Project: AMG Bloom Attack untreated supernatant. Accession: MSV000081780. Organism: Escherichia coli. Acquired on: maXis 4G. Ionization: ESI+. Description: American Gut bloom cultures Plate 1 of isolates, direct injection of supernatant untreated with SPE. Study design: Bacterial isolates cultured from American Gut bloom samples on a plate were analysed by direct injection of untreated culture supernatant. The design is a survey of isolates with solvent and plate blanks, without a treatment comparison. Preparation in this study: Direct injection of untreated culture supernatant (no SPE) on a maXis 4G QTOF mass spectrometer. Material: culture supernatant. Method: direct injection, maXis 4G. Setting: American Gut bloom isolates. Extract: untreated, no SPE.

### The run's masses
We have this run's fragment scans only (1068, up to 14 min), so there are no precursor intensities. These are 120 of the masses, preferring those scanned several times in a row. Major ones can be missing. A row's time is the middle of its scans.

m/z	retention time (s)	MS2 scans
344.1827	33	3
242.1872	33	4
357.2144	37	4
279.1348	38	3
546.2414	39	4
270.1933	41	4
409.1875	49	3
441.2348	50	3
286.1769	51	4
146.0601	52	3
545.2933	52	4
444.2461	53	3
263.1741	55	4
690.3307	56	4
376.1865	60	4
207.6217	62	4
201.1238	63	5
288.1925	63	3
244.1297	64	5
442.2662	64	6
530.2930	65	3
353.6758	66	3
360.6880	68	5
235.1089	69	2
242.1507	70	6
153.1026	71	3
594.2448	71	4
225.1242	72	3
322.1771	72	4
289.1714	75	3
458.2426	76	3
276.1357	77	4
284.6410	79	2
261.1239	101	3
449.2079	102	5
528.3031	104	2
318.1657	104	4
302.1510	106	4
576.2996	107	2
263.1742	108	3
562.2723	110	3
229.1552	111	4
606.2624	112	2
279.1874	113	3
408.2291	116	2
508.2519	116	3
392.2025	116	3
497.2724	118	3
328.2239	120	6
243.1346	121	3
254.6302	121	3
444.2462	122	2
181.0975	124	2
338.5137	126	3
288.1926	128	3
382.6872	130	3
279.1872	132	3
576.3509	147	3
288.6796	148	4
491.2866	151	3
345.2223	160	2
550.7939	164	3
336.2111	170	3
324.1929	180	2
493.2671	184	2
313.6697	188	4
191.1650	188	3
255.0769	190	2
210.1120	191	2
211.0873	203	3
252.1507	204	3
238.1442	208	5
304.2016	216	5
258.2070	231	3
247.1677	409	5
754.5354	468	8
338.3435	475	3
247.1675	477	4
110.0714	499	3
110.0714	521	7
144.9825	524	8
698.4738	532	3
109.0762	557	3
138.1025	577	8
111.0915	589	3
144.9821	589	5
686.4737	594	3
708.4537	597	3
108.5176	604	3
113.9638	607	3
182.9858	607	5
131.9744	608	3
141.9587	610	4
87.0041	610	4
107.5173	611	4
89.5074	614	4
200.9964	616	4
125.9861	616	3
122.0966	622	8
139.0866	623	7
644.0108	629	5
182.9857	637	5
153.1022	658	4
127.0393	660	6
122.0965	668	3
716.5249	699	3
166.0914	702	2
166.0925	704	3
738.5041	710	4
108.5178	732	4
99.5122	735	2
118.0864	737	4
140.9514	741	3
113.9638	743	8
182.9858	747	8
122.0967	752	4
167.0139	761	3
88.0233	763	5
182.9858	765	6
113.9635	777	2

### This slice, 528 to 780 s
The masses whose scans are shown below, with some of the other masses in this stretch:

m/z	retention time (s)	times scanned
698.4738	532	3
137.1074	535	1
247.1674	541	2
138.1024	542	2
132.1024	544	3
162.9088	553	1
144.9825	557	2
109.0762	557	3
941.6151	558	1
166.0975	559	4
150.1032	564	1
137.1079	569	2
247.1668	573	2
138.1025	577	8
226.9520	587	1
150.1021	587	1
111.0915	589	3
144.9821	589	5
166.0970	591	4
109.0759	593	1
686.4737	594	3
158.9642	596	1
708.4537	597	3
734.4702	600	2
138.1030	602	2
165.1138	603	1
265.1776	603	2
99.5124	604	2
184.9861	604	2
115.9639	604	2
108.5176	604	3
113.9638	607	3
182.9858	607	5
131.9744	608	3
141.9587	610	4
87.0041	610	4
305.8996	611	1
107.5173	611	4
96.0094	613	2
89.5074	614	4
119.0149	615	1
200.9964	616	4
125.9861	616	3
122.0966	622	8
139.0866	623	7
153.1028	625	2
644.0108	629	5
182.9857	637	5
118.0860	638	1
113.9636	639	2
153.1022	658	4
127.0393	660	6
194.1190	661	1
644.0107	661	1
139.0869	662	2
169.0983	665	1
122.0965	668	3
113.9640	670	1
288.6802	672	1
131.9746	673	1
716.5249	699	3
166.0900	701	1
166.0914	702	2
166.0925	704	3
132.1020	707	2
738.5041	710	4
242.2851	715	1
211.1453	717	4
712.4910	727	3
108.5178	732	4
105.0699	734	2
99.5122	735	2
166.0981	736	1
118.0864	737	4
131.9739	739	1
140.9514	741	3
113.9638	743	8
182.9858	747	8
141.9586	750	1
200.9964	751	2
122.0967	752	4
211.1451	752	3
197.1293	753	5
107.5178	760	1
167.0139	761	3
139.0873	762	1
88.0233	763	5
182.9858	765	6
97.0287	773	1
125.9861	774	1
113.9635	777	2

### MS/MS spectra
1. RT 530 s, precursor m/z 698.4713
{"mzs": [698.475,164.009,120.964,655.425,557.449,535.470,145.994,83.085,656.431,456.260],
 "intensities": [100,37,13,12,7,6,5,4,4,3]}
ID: Probably PE 31:1, C36H70NO8P, as [M+Na]+.
Peaks:
698.475 = C36H70NNaO8P+ precursor
164.009 = C2H8NNaO4P+
83.085 = C6H11+

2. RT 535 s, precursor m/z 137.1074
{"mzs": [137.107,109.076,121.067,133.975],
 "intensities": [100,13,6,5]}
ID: Likely formula C8H12N2 ([M+H]+, ion C8H13N2+).
Peaks:
137.107 = C8H13N2+ precursor
109.076 = C6H9N2+ (loss of C2H4)
Chance of each structure for C8H12N2 [M+H]+:
2-ethyl-3,5-dimethylpyrazine, CCc1ncc(C)nc1C 0.35
none of these 0.65

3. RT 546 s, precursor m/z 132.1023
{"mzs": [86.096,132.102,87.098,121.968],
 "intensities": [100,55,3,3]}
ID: Tentatively Leucine, CC(C)CC(N)C(=O)O or a related isomer (C6H13NO2, [M+H]+). Class: Carboxylic acids and derivatives.
Peaks:
132.102 = C6H14NO2+ precursor
86.096 = C5H12N+ (loss of CH2O2)

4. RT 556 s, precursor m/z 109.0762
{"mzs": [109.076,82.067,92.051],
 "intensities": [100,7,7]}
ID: Composition C6H9N2+; not identified further. This scan alone may not settle the call.

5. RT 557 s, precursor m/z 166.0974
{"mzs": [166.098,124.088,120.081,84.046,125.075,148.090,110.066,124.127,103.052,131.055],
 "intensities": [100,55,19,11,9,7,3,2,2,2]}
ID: Composition C8H12N3O+; not identified further. This scan alone may not settle the call.

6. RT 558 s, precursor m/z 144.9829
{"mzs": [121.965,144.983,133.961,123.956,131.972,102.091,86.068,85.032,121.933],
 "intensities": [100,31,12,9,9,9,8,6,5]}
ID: Tentative composition C5H2N2NaS+. Some main peaks are unassigned, so the spectrum may be mixed.

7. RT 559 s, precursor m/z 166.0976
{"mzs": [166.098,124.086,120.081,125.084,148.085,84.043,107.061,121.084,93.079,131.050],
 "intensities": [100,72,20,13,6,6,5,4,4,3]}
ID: Likely formula C8H11N3O ([M+H]+, ion C8H12N3O+). This scan alone may not settle the call.
Peaks:
166.098 = C8H12N3O+ precursor
124.086 = C6H10N3+ (loss of C2H2O)
107.061 = C6H7N2+ (loss of C2H5NO)
Chance of each structure for C8H11N3O [M+H]+:
N-(2,5-dimethylpyrimidin-4-yl)acetamide, CC(=O)Nc1nc(C)ncc1C (in silico) 0.07
N-(4,6-dimethylpyrimidin-2-yl)acetamide, CC(=O)Nc1nc(C)cc(C)n1 0.03
none of these 0.90

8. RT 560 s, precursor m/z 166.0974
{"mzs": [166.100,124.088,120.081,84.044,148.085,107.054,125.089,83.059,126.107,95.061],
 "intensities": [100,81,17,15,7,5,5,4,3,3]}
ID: Ranked ion formulas (unconfirmed): C8H12N3O+, score 0.82. Top candidate: [M+H]+ of C8H11N3O. If C8H12N3O+: assigned ions: 124.088 C6H10N3+, 84.044 C4H6NO+, 83.059 C4H7N2+.

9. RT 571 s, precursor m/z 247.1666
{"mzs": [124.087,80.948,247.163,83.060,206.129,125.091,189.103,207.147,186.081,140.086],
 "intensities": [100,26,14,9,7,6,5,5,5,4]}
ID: Tentative composition C12H19N6+. This scan alone may not settle the call.
Peaks:
124.087 = C6H10N3+ (loss of C6H9N3)
83.060 = C4H7N2+ (loss of C8H12N4)

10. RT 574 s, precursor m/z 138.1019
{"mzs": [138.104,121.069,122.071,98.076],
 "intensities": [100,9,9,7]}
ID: Tentative composition C7H12N3+. This scan alone may not settle the call.

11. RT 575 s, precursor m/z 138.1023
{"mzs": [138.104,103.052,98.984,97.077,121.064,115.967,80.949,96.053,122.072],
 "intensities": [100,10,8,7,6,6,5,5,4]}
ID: Tentative composition C7H12N3+.

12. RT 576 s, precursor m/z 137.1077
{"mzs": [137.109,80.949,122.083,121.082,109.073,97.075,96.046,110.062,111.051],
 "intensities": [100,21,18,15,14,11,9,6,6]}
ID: Tentative composition C8H13N2+. This scan alone may not settle the call.

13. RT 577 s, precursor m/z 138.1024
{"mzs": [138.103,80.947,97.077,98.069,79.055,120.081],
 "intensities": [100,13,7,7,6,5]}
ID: Tentative composition C7H12N3+.

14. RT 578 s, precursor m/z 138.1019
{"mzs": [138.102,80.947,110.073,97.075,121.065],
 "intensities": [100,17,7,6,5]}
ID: Tentative composition C7H12N3+. This scan alone may not settle the call.

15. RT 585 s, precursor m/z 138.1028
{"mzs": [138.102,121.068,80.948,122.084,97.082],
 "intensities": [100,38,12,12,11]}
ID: Likely formula C7H11N3 ([M+H]+, ion C7H12N3+).

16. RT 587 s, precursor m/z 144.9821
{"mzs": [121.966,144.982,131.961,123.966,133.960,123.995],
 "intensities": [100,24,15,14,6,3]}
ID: Reads as inorganic or metal-containing ion.

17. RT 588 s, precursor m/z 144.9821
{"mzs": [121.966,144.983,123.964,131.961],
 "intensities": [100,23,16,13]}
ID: Reads as inorganic or metal-containing ion.

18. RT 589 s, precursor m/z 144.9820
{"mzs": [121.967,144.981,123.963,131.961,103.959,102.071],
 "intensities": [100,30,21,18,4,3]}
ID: Reads as inorganic or metal-containing ion.

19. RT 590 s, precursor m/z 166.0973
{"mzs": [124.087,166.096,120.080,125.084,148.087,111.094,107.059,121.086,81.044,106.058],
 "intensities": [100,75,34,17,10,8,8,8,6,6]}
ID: Likely formula C8H11N3O ([M+H]+, ion C8H12N3O+).
Peaks:
166.096 = C8H12N3O+ precursor
148.087 = C8H10N3+ (loss of H2O)
124.087 = C6H10N3+ (loss of C2H2O)
81.044 = C4H5N2+ (loss of C4H7NO)
Chance of each structure for C8H11N3O [M+H]+:
N-(2,4-diaminophenyl)acetamide, CC(=O)Nc1ccc(N)cc1N 0.05
CC(=O)Nc1nc(N)ccc1C (in silico) 0.03
CC(=O)Nc1ccc(C)c(N)n1 (in silico) 0.03
CC(=O)Nc1cc(C)cc(N)n1 (in silico) 0.03
none of these 0.86

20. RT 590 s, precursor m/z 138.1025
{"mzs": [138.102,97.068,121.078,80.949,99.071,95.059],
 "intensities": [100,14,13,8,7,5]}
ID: Tentative composition C7H12N3+. This scan alone may not settle the call.

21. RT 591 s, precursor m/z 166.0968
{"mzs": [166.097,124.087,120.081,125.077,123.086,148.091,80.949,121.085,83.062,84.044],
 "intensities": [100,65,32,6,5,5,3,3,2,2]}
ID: Likely formula C8H11N3O ([M+H]+, ion C8H12N3O+). This scan alone may not settle the call.
Peaks:
166.097 = C8H12N3O+ precursor
124.087 = C6H10N3+ (loss of C2H2O)

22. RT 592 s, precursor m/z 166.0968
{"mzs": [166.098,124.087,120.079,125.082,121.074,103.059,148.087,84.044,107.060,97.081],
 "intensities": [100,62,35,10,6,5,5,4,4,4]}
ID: Likely formula C8H11N3O ([M+H]+, ion C8H12N3O+). This scan alone may not settle the call.
Peaks:
166.098 = C8H12N3O+ precursor
148.087 = C8H10N3+ (loss of H2O)
124.087 = C6H10N3+ (loss of C2H2O)
107.060 = C6H7N2+ (loss of C2H5NO)
84.044 = C4H6NO+ (loss of C4H6N2)

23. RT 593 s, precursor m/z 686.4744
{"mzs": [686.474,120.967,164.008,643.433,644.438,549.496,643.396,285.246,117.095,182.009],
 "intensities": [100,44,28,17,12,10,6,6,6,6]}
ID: Composition C35H70NNaO8P+; not identified further. Class: Glycerophospholipids.
Peaks:
686.474 = C35H70NNaO8P+ precursor
643.433 = C33H65NaO8P+ (loss of C2H5N)
285.246 = C20H31N+•
182.009 = C7H4NO5+
164.008 = C2H8NNaO4P+

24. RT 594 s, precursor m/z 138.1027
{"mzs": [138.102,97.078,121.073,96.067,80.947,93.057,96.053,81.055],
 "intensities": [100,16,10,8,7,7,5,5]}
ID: Composition C7H12N3+; not identified further.

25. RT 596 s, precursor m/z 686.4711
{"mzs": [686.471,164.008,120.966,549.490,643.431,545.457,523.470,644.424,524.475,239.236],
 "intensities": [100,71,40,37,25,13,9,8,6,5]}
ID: Likely formula C35H70NO8P ([M+Na]+, ion C35H70NNaO8P+). Class: Glycerophospholipids.
Peaks:
686.471 = C35H70NNaO8P+ precursor
644.424 = C32H64NNaO8P+ (loss of C3H6)
643.431 = C33H65NaO8P+ (loss of C2H5N)
545.457 = C33H62NaO4+ (loss of C2H8NO4P)
239.236 = C16H31O+
164.008 = C2H8NNaO4P+

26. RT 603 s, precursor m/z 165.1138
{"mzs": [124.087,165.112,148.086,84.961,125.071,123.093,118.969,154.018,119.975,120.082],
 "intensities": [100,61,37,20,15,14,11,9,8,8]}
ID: Composition C8H13N4+; not identified further.
Peaks:
165.112 = C8H13N4+ precursor
124.087 = C6H10N3+ (loss of C2H3N)

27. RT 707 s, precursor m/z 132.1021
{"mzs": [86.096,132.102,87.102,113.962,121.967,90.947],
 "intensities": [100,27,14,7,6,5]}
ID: Tentatively Leucine, CC(C)CC(N)C(=O)O or a related isomer (C6H13NO2, [M+H]+). Class: Carboxylic acids and derivatives.
Peaks:
132.102 = C6H14NO2+ precursor
86.096 = C5H12N+ (loss of CH2O2)

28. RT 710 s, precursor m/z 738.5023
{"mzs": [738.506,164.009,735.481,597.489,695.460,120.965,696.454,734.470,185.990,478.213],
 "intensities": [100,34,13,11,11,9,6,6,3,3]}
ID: Tentative composition C39H74NNaO8P+. Class: Glycerophospholipids. This scan alone may not settle the call.
Peaks:
738.506 = C39H74NNaO8P+ precursor
696.454 = C36H68NNaO8P+ (loss of C3H6)
695.460 = C37H69NaO8P+ (loss of C2H5N)
164.009 = C2H8NNaO4P+

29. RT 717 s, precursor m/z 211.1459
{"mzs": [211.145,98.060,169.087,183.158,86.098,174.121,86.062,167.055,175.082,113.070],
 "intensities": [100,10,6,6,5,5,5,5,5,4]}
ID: Tentative composition C11H19N2O2+. This scan alone may not settle the call.

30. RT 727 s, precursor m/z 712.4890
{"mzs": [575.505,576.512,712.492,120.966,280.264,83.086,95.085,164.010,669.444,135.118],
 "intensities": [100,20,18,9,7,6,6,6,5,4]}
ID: Low-mass fragments fit 95.085 C7H11+, 83.086 C6H11+.

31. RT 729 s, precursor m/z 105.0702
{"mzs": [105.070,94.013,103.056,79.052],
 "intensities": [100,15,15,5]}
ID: Composition C8H9+; not identified further.

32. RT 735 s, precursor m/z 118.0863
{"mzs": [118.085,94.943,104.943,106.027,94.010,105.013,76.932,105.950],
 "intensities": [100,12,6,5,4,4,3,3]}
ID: Tentative composition C5H12NO2+.

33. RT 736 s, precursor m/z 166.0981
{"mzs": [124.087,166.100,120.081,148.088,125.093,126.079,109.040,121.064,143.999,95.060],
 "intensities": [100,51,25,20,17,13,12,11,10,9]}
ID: Ranked ion formulas (unconfirmed): C8H12N3O+, score 0.86. Top candidate: [M+H]+ of C8H11N3O. If C8H12N3O+: assigned product ions: 124.087 C6H10N3+, 109.040 C5H5N2O+, 95.060 C5H7N2+. Losses from the precursor: H2O to 148.088, C2H2O to 124.087.

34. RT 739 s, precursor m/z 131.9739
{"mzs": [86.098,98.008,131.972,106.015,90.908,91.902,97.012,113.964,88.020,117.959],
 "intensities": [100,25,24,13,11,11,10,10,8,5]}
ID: Probably not a sample metabolite as such: iron adduct ion, FeC2H6NO2+. This scan alone may not settle the call.

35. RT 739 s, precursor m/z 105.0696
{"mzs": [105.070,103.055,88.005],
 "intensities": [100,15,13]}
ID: Composition C8H9+; not identified further. This scan alone may not settle the call.

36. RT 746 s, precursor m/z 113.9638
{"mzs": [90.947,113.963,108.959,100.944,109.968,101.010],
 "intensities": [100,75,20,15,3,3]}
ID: Reads as inorganic or metal-containing ion.

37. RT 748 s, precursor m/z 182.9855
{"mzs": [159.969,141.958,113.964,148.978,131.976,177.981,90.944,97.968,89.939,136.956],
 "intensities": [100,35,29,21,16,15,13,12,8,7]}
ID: Reads as inorganic or metal-containing ion.

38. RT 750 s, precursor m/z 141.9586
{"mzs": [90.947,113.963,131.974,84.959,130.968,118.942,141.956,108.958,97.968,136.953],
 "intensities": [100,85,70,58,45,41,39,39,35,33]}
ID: Reads as inorganic or metal-containing ion. This scan alone may not settle the call.

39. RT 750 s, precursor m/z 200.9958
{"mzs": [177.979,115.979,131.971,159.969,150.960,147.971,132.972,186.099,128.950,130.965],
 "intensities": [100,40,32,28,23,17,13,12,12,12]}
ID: Reads as inorganic or metal-containing ion. This scan alone may not settle the call.

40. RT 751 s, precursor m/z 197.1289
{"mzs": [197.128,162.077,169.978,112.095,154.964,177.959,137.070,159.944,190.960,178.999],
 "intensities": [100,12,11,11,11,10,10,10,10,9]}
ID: Tentative composition C10H17N2O2+. This scan alone may not settle the call.

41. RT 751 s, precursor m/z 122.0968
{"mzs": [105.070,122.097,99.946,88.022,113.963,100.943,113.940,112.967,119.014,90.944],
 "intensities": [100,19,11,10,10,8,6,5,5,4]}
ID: Composition C8H12N+; not identified further. Class: Benzene and substituted derivatives. This scan alone may not settle the call.
Peaks:
122.097 = C8H12N+ precursor
105.070 = C8H9+ (loss of NH3)

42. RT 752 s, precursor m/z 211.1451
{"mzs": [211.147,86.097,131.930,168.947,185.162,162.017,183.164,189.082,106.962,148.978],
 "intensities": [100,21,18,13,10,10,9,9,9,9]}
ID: Low-mass fragments fit 86.097 C5H12N+. Possible markers: 86.097 (leucine or isoleucine immonium).

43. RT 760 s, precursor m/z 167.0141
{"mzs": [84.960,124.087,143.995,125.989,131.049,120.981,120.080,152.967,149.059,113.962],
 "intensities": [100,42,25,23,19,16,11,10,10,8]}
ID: Probably not a sample metabolite as such: calcium adduct ion, CaC5H7N2O2+.

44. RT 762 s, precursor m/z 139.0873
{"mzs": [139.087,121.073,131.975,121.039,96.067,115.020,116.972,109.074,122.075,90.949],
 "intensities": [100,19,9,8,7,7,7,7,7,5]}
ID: Tentative composition C7H11N2O+.

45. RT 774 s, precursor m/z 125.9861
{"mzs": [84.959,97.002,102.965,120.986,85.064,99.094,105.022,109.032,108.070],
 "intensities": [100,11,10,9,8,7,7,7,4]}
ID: Probably not a sample metabolite as such: calcium adduct ion, CaC3H4NO2+.

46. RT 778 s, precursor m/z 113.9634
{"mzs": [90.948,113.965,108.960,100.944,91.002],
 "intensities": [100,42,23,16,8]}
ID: Reads as inorganic or metal-containing ion.

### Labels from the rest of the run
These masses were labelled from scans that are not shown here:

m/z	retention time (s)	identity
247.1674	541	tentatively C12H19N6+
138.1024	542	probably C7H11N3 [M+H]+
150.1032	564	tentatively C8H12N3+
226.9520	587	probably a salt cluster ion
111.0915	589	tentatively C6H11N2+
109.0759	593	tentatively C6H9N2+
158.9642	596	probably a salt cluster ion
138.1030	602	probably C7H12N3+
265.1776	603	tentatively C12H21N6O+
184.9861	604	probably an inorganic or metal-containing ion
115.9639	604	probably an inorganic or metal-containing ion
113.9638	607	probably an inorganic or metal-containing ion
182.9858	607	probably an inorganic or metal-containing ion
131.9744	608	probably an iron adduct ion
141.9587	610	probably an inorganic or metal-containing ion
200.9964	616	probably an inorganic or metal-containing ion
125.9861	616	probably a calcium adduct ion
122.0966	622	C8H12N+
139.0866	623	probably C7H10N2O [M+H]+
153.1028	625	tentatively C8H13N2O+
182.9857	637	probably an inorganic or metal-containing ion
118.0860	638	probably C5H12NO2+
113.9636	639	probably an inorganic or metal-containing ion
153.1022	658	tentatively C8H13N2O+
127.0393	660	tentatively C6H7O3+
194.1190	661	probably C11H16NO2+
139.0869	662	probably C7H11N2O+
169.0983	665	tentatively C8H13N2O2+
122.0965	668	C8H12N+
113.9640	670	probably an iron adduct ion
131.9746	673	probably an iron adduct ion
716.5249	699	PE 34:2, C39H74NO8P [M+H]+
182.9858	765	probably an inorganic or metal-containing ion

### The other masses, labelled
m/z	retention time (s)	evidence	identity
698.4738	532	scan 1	likely PE 31:1, C36H70NO8P [M+Na]+
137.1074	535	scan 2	probably C8H12N2 [M+H]+
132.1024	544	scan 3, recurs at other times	tentatively Leucine or an isomer, C6H13NO2 [M+H]+ (perhaps background, or a peak's tail)
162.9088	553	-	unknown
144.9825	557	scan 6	tentatively C5H2N2NaS+ (the spectrum may be mixed)
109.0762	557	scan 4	probably C6H9N2+
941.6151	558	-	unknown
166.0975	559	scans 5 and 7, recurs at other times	probably C8H11N3O [M+H]+ (perhaps background, or a peak's tail)
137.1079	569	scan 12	tentatively C8H13N2+
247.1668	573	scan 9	tentatively C12H19N6+
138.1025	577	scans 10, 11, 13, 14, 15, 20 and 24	probably C7H11N3 [M+H]+
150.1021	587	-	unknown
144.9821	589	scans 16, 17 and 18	probably an inorganic or metal-containing ion
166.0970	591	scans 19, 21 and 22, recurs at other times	probably C8H11N3O [M+H]+ (perhaps background, or a peak's tail)
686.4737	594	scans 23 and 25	probably C35H70NO8P [M+Na]+
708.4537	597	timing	probably [M+2Na-H]+ of the molecule that gives 686.4737 (C35H70NO8P)
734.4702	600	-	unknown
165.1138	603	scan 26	C8H13N4+
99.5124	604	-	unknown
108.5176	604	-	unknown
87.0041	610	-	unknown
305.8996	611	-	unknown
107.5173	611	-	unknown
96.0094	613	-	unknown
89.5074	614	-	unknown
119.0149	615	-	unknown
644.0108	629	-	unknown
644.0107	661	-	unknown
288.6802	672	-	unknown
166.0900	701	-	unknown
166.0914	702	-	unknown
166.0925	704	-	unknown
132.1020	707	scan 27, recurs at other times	tentatively Leucine or an isomer, C6H13NO2 [M+H]+ (perhaps background, or a peak's tail)
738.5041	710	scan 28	tentatively C39H74NNaO8P+
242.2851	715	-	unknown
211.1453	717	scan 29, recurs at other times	tentatively C11H19N2O2+ (perhaps background, or a peak's tail)
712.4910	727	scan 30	unknown
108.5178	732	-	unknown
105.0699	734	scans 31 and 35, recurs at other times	probably C8H9+ (perhaps background, or a peak's tail)
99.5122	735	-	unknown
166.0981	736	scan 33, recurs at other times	unknown (perhaps background, or a peak's tail)
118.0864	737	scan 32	tentatively C5H12NO2+
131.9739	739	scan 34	probably an iron adduct ion
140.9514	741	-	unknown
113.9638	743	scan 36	probably an inorganic or metal-containing ion
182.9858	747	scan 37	probably an inorganic or metal-containing ion
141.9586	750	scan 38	probably an inorganic or metal-containing ion
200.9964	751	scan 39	probably an inorganic or metal-containing ion
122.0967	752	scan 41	probably C8H12N+
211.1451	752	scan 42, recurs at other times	unknown (perhaps background, or a peak's tail)
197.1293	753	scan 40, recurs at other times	tentatively C10H17N2O2+ (perhaps background, or a peak's tail)
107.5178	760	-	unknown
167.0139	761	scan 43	probably a calcium adduct ion
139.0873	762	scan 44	tentatively C7H11N2O+
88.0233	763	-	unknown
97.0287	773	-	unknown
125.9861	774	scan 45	probably a calcium adduct ion
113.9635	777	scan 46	probably an inorganic or metal-containing ion

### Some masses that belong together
- At 594 s, 2 masses probably come from one molecule, C35H70NO8P: 686.4737 [M+Na]+ and 708.4537 [M+2Na-H]+.